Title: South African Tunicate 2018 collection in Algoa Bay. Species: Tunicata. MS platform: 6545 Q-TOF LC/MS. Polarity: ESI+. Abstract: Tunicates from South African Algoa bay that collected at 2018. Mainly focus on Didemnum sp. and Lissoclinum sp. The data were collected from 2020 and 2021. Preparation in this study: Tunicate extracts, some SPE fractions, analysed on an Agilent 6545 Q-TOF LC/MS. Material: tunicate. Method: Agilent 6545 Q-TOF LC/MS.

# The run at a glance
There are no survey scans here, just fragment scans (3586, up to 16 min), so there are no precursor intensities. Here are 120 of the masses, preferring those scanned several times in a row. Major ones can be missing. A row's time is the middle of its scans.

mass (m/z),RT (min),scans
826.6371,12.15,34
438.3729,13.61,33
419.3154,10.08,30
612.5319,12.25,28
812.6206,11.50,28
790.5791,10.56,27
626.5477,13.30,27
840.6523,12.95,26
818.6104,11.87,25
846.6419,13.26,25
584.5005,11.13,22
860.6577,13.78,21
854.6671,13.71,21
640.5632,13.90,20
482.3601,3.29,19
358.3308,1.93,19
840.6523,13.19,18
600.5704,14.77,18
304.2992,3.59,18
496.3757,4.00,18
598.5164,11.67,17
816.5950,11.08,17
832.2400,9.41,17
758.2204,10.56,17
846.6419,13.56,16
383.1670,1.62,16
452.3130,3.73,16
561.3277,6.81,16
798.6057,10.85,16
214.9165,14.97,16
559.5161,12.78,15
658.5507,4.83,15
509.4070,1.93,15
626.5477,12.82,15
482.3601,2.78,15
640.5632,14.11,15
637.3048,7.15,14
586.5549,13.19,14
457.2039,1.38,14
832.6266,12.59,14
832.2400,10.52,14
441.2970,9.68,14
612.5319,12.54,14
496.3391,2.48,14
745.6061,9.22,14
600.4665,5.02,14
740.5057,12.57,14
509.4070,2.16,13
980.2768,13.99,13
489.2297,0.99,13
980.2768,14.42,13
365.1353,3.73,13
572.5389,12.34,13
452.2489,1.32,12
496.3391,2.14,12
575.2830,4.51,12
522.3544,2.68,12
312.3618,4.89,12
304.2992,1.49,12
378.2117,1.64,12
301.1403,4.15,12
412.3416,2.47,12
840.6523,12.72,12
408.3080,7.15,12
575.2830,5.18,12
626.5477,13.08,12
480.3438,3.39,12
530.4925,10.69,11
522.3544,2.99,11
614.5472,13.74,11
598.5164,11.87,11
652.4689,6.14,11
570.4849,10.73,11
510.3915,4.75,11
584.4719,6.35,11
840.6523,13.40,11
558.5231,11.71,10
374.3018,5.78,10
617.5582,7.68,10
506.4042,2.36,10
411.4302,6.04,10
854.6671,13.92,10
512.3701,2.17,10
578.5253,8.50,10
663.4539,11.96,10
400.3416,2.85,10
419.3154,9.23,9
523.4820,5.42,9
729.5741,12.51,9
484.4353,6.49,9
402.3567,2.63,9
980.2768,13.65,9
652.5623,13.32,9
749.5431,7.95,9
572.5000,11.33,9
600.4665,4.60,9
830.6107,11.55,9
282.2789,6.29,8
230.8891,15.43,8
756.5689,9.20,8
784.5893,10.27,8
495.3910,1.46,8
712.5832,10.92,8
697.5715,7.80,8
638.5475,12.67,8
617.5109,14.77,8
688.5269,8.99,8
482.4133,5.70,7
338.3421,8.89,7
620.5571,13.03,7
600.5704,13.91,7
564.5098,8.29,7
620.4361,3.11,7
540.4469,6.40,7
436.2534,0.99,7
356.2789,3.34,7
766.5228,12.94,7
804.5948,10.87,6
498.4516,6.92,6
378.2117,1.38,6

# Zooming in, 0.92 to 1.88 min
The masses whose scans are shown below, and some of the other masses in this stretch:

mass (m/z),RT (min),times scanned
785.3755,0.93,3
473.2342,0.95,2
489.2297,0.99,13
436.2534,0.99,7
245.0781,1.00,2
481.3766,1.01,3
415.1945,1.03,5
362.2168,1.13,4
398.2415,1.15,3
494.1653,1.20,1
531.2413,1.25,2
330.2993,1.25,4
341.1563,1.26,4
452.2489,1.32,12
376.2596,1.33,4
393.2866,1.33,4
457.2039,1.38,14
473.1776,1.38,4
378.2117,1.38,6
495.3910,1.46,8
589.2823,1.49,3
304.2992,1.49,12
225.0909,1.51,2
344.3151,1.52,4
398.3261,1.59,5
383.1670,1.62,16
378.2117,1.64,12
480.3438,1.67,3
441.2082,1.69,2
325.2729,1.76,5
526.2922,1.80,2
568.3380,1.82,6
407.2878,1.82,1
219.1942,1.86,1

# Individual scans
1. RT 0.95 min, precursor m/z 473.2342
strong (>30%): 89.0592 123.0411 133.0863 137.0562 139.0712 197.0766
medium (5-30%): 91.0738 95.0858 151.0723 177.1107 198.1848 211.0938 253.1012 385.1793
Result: Fragments with one fitting formula: 133.0863 C6H13O3+, 95.0858 C7H11+, 89.0592 C4H9O2+. Possible markers: 133.0863 (polyethylene glycol unit), 89.0592 (polyethylene glycol unit). No confident formula. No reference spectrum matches.

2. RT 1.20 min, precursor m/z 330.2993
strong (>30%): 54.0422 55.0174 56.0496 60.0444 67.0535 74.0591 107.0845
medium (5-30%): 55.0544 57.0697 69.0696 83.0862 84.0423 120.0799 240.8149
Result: Ion formula probably C19H40NO3+. Confidence 0.87.
Peak assignments:
120.0799: C8H10N+
107.0845: C8H11+
83.0862: C6H11+
74.0591: C3H8NO+
69.0696: C5H9+
67.0535: C5H7+
60.0444: C2H6NO+
57.0697: C4H9+
56.0496: C3H6N+
55.0544: C4H7+
55.0174: C3H3O+

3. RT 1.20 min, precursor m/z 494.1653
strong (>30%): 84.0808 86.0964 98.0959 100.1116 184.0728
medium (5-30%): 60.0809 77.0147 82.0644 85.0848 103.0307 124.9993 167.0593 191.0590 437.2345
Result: Fragments with one fitting formula: 100.1116 C6H14N+, 98.0959 C6H12N+, 86.0964 C5H12N+, 84.0808 C5H10N+, 82.0644 C5H8N+, 60.0809 C3H10N+. Possible markers: 84.0808 (lysine or pipecolate immonium). No confident formula. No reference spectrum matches.

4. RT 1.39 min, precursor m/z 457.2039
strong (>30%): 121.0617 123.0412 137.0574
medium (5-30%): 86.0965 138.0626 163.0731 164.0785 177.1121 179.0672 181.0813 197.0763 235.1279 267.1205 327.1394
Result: Fragments with one fitting formula: 86.0965 C5H12N+. Possible markers: 86.0965 (leucine or isoleucine immonium). No confident formula. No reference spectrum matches.

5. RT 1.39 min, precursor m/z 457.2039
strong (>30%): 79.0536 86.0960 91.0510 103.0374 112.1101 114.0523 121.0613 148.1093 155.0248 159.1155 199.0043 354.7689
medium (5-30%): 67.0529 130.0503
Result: Fragments with one fitting formula: 130.0503 C5H8NO3+, 86.0960 C5H12N+, 79.0536 C6H7+. Possible markers: 86.0960 (leucine or isoleucine immonium). No confident formula. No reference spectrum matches.

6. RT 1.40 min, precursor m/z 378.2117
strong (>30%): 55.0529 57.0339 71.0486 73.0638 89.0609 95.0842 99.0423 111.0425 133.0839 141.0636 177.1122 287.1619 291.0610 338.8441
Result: Ion formula probably C17H32NO8+. A better scan would help confirm this.

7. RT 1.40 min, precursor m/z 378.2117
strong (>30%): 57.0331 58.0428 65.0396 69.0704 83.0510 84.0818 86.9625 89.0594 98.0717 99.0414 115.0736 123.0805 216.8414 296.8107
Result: Ion formula probably C17H32NO8+. A better scan would help confirm this.

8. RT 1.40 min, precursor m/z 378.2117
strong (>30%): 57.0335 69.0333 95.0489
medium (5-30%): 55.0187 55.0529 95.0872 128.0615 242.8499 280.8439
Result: Ion formula probably C17H32NO8+. Confidence 0.76.
Peak assignments:
128.0615: C10H8+•
95.0489: C6H7O+
69.0333: C4H5O+
57.0335: C3H5O+
55.0187: C3H3O+

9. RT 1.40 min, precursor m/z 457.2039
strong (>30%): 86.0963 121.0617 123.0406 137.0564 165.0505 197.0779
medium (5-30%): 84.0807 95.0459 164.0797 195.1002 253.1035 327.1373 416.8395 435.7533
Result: Fragments with one fitting formula: 86.0963 C5H12N+, 84.0807 C5H10N+. Possible markers: 86.0963 (leucine or isoleucine immonium). No confident formula. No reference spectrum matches.

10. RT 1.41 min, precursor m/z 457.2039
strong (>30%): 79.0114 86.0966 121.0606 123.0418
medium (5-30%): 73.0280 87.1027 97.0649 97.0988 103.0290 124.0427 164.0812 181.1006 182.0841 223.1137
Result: Fragments with one fitting formula: 97.0649 C6H9O+, 86.0966 C5H12N+, 73.0280 C3H5O2+. Possible markers: 86.0966 (leucine or isoleucine immonium). No confident formula. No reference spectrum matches.

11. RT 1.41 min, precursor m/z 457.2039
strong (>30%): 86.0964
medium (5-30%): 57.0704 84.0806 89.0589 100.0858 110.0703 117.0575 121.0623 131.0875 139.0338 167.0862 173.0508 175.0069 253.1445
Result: Fragments with one fitting formula: 110.0703 C5H8N3+, 89.0589 C4H9O2+, 86.0964 C5H12N+, 84.0806 C5H10N+, 57.0704 C4H9+. Possible markers: 110.0703 (histidine immonium), 89.0589 (polyethylene glycol unit), 86.0964 (leucine or isoleucine immonium). No confident formula. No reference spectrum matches.

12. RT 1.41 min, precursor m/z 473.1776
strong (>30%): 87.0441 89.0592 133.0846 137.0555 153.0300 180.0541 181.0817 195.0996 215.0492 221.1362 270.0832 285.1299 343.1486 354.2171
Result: Fragments with one fitting formula: 89.0592 C4H9O2+, 87.0441 C4H7O2+. Possible markers: 89.0592 (polyethylene glycol unit). No confident formula. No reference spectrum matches.

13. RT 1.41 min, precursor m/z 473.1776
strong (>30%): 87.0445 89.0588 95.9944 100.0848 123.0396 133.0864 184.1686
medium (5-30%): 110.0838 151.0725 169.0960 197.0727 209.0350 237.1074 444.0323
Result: Fragments with one fitting formula: 133.0864 C6H13O3+, 89.0588 C4H9O2+, 87.0445 C4H7O2+. Possible markers: 133.0864 (polyethylene glycol unit), 89.0588 (polyethylene glycol unit). No confident formula. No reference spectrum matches.

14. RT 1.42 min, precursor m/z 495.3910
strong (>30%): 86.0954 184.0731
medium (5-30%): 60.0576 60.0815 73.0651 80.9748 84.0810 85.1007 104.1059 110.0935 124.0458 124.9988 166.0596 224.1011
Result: Fragments with one fitting formula: 85.1007 C6H13+, 84.0810 C5H10N+, 73.0651 C4H9O+, 60.0815 C3H10N+. No confident formula. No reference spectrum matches.

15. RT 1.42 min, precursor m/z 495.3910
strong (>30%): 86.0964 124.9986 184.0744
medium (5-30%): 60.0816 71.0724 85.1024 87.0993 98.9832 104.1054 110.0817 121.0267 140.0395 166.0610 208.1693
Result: Fragments with one fitting formula: 86.0964 C5H12N+, 60.0816 C3H10N+. No confident formula. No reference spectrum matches.

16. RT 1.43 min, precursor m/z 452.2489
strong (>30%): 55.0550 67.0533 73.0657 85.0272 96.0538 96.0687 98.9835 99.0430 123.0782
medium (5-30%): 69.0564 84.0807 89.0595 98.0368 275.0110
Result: Ion formula probably C20H38NO10+. Confidence 0.58.
Possible structures (probability):
COC1C2COC(O2)C(OC)C1OCCCCOC1C(OC)C2COC(O2)C1OC as [M+NH4]+ (4%)
COC1CC(O)C(OC2CC(C)(N)C(OC3OC(C)C(O)C(O)C3O)C(C)O2)C(C)O1 as [M+H]+ (4%)
C=CC(=O)OCCOCCOCCOCCOCCOCCOCCOC(=O)C=C as [M+NH4]+ (3%)
not listed (89%)
Peak assignments:
99.0430: C5H7O2+
89.0595: C4H9O2+
84.0807: C5H10N+
73.0657: C4H9O+
67.0533: C5H7+
55.0550: C4H7+

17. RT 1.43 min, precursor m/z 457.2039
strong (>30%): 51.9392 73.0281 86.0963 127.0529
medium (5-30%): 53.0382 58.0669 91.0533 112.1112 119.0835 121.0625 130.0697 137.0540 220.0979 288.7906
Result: Fragments with one fitting formula: 112.1112 C7H14N+, 91.0533 C7H7+, 86.0963 C5H12N+, 73.0281 C3H5O2+, 53.0382 C4H5+. Possible markers: 91.0533 (benzyl or tropylium), 86.0963 (leucine or isoleucine immonium). No confident formula. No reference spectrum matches.

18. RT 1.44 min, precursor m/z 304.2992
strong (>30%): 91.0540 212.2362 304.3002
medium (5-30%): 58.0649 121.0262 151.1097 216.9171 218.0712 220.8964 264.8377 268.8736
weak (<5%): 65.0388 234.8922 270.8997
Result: The ion is C21H38N+. Confidence 0.98. Class: Benzene and substituted derivatives. A better scan would help confirm this.
Peak assignments:
304.3002: precursor
212.2362: C14H30N+ (loss of C7H8)
91.0540: C7H7+
65.0388: C5H5+
58.0649: C3H8N+

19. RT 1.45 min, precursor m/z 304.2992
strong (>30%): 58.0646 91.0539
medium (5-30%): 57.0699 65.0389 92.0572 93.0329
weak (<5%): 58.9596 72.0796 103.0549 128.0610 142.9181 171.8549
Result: [M]+ of C21H38N; probably Benzododecinium, CCCCCCCCCCCC[N+](C)(C)Cc1ccccc1 or a near isomer. Confidence 0.89.
Peak assignments:
91.0539: C7H7+
65.0389: C5H5+
58.0646: C3H8N+
57.0699: C4H9+

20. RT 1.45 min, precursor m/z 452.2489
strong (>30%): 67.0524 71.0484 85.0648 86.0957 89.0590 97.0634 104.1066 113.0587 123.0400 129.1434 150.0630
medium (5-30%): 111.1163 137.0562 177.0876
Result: Fragments with one fitting formula: 111.1163 C8H15+, 104.1066 C5H14NO+, 89.0590 C4H9O2+, 86.0957 C5H12N+. Possible markers: 104.1066 (choline), 89.0590 (polyethylene glycol unit), 86.0957 (leucine or isoleucine immonium). No confident formula. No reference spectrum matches.

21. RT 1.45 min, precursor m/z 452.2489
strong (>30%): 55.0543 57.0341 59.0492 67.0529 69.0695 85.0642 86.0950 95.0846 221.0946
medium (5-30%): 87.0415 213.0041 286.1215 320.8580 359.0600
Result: Fragments with one fitting formula: 95.0846 C7H11+, 69.0695 C5H9+, 59.0492 C3H7O+, 57.0341 C3H5O+, 55.0543 C4H7+. No confident formula. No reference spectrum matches.

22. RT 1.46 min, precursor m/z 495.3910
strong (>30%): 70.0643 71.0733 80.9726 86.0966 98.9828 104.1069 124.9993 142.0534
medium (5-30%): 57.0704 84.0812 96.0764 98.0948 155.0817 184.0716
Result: Fragments with one fitting formula: 104.1069 C5H14NO+, 86.0966 C5H12N+, 84.0812 C5H10N+, 70.0643 C4H8N+, 57.0704 C4H9+. Possible markers: 104.1069 (choline), 84.0812 (lysine or pipecolate immonium), 70.0643 (proline immonium). No confident formula. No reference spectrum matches.

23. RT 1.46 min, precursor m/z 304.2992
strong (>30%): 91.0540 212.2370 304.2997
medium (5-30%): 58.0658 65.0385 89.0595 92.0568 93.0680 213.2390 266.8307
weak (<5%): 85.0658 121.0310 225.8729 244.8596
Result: The ion is C21H38N+. A better scan would help confirm this. Confidence 0.98.
Peak assignments:
304.2997: precursor
212.2370: C14H30N+ (loss of C7H8)
91.0540: C7H7+
65.0385: C5H5+
58.0658: C3H8N+

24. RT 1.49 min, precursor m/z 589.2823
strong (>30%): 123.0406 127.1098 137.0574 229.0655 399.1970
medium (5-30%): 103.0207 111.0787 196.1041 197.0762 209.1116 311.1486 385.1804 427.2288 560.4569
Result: Mass differences fit C6H10O5 to 427.2288. No confident formula. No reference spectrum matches.

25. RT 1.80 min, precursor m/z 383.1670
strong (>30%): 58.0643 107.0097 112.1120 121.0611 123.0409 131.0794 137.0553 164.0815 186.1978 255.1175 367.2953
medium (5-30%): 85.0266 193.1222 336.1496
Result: Ion formula probably C17H28NaO8+. Another ion of the same compound would help confirm this.

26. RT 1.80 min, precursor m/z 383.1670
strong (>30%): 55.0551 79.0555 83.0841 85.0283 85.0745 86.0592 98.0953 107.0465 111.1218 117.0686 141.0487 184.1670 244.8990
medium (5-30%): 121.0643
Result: Ion formula probably C17H28NaO8+. Another ion of the same compound would help confirm this. Much of the strong signal is not assigned to this ion.

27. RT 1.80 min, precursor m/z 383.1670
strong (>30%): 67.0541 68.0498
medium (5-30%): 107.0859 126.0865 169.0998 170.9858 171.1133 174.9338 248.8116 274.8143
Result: Ion formula probably C17H28NaO8+. Another ion of the same compound would help confirm this. Much of the strong signal is not assigned to this ion.

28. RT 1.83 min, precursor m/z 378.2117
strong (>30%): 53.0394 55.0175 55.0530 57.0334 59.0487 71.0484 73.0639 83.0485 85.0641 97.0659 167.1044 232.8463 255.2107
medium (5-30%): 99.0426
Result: Ion formula probably C17H32NO8+. Confidence 0.72.
Possible structures for C17H28O8 [M+NH4]+ (probability):
C(OCC(COCC1CO1)(COCC1CO1)COCC1CO1)C1CO1 (16%)
not listed (84%)
Peak assignments:
85.0641: C5H9O+
83.0485: C5H7O+
73.0639: C4H9O+
71.0484: C4H7O+
59.0487: C3H7O+
57.0334: C3H5O+
55.0175: C3H3O+
53.0394: C4H5+

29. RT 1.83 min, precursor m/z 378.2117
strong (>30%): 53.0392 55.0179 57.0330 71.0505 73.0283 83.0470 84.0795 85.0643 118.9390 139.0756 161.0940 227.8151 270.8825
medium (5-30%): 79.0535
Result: Ion formula probably C17H32NO8+. A better scan would help confirm this. Confidence 0.70.
Possible structures for C17H28O8 [M+NH4]+ (probability):
C(OCC(COCC1CO1)(COCC1CO1)COCC1CO1)C1CO1 (10%)
not listed (90%)
Peak assignments:
139.0756: C8H11O2+
85.0643: C5H9O+
79.0535: C6H7+
73.0283: C3H5O2+
57.0330: C3H5O+
55.0179: C3H3O+
53.0392: C4H5+

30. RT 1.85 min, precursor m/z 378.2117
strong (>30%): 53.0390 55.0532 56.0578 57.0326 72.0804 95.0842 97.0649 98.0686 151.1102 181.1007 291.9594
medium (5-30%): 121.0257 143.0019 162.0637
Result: Ion formula probably C17H32NO8+. Confidence 0.64.
Peak assignments:
181.1007: C14H13+
97.0649: C6H9O+
57.0326: C3H5O+
55.0532: C4H7+
53.0390: C4H5+

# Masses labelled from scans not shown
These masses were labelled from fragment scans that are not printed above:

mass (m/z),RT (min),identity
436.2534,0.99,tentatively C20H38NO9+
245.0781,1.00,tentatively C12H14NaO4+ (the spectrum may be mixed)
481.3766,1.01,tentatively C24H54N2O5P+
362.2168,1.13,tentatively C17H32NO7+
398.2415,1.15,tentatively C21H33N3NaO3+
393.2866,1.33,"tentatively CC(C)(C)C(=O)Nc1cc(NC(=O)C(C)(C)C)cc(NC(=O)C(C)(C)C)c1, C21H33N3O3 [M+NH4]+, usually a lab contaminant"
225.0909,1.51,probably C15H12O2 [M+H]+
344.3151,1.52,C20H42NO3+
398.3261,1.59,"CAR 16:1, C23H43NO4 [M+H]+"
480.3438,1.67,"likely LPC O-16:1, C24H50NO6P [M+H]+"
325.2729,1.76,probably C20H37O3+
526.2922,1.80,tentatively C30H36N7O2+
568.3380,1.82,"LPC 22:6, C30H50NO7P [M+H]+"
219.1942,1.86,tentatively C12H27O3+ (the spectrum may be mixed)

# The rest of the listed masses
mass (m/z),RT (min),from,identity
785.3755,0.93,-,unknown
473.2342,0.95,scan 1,unknown
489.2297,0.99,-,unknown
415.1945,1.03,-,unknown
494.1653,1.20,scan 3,unknown
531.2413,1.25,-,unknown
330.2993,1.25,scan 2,tentatively C19H40NO3+
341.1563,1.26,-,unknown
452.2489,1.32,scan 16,tentatively C20H38NO10+
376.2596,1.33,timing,"probably [M+H]+ of the molecule that gives 393.2866 (C21H33N3O3), usually a lab contaminant"
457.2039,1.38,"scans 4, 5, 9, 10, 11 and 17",unknown
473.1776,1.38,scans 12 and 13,unknown
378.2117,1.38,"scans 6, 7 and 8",tentatively C17H32NO8+
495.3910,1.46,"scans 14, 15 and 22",unknown
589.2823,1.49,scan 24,unknown
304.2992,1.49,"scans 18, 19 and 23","likely Benzododecinium or an isomer, C21H38N [M]+, usually a lab contaminant"
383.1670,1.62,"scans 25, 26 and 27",tentatively C17H28NaO8+
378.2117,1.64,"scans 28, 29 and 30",tentatively C17H32NO8+
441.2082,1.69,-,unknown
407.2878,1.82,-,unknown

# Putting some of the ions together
- At 1.33 min, 2 masses probably come from one molecule, tentatively CC(C)(C)C(=O)Nc1cc(NC(=O)C(C)(C)C)cc(NC(=O)C(C)(C)C)c1 (C21H33N3O3), usually a lab contaminant: 393.2866 [M+NH4]+ and 376.2596 [M+H]+.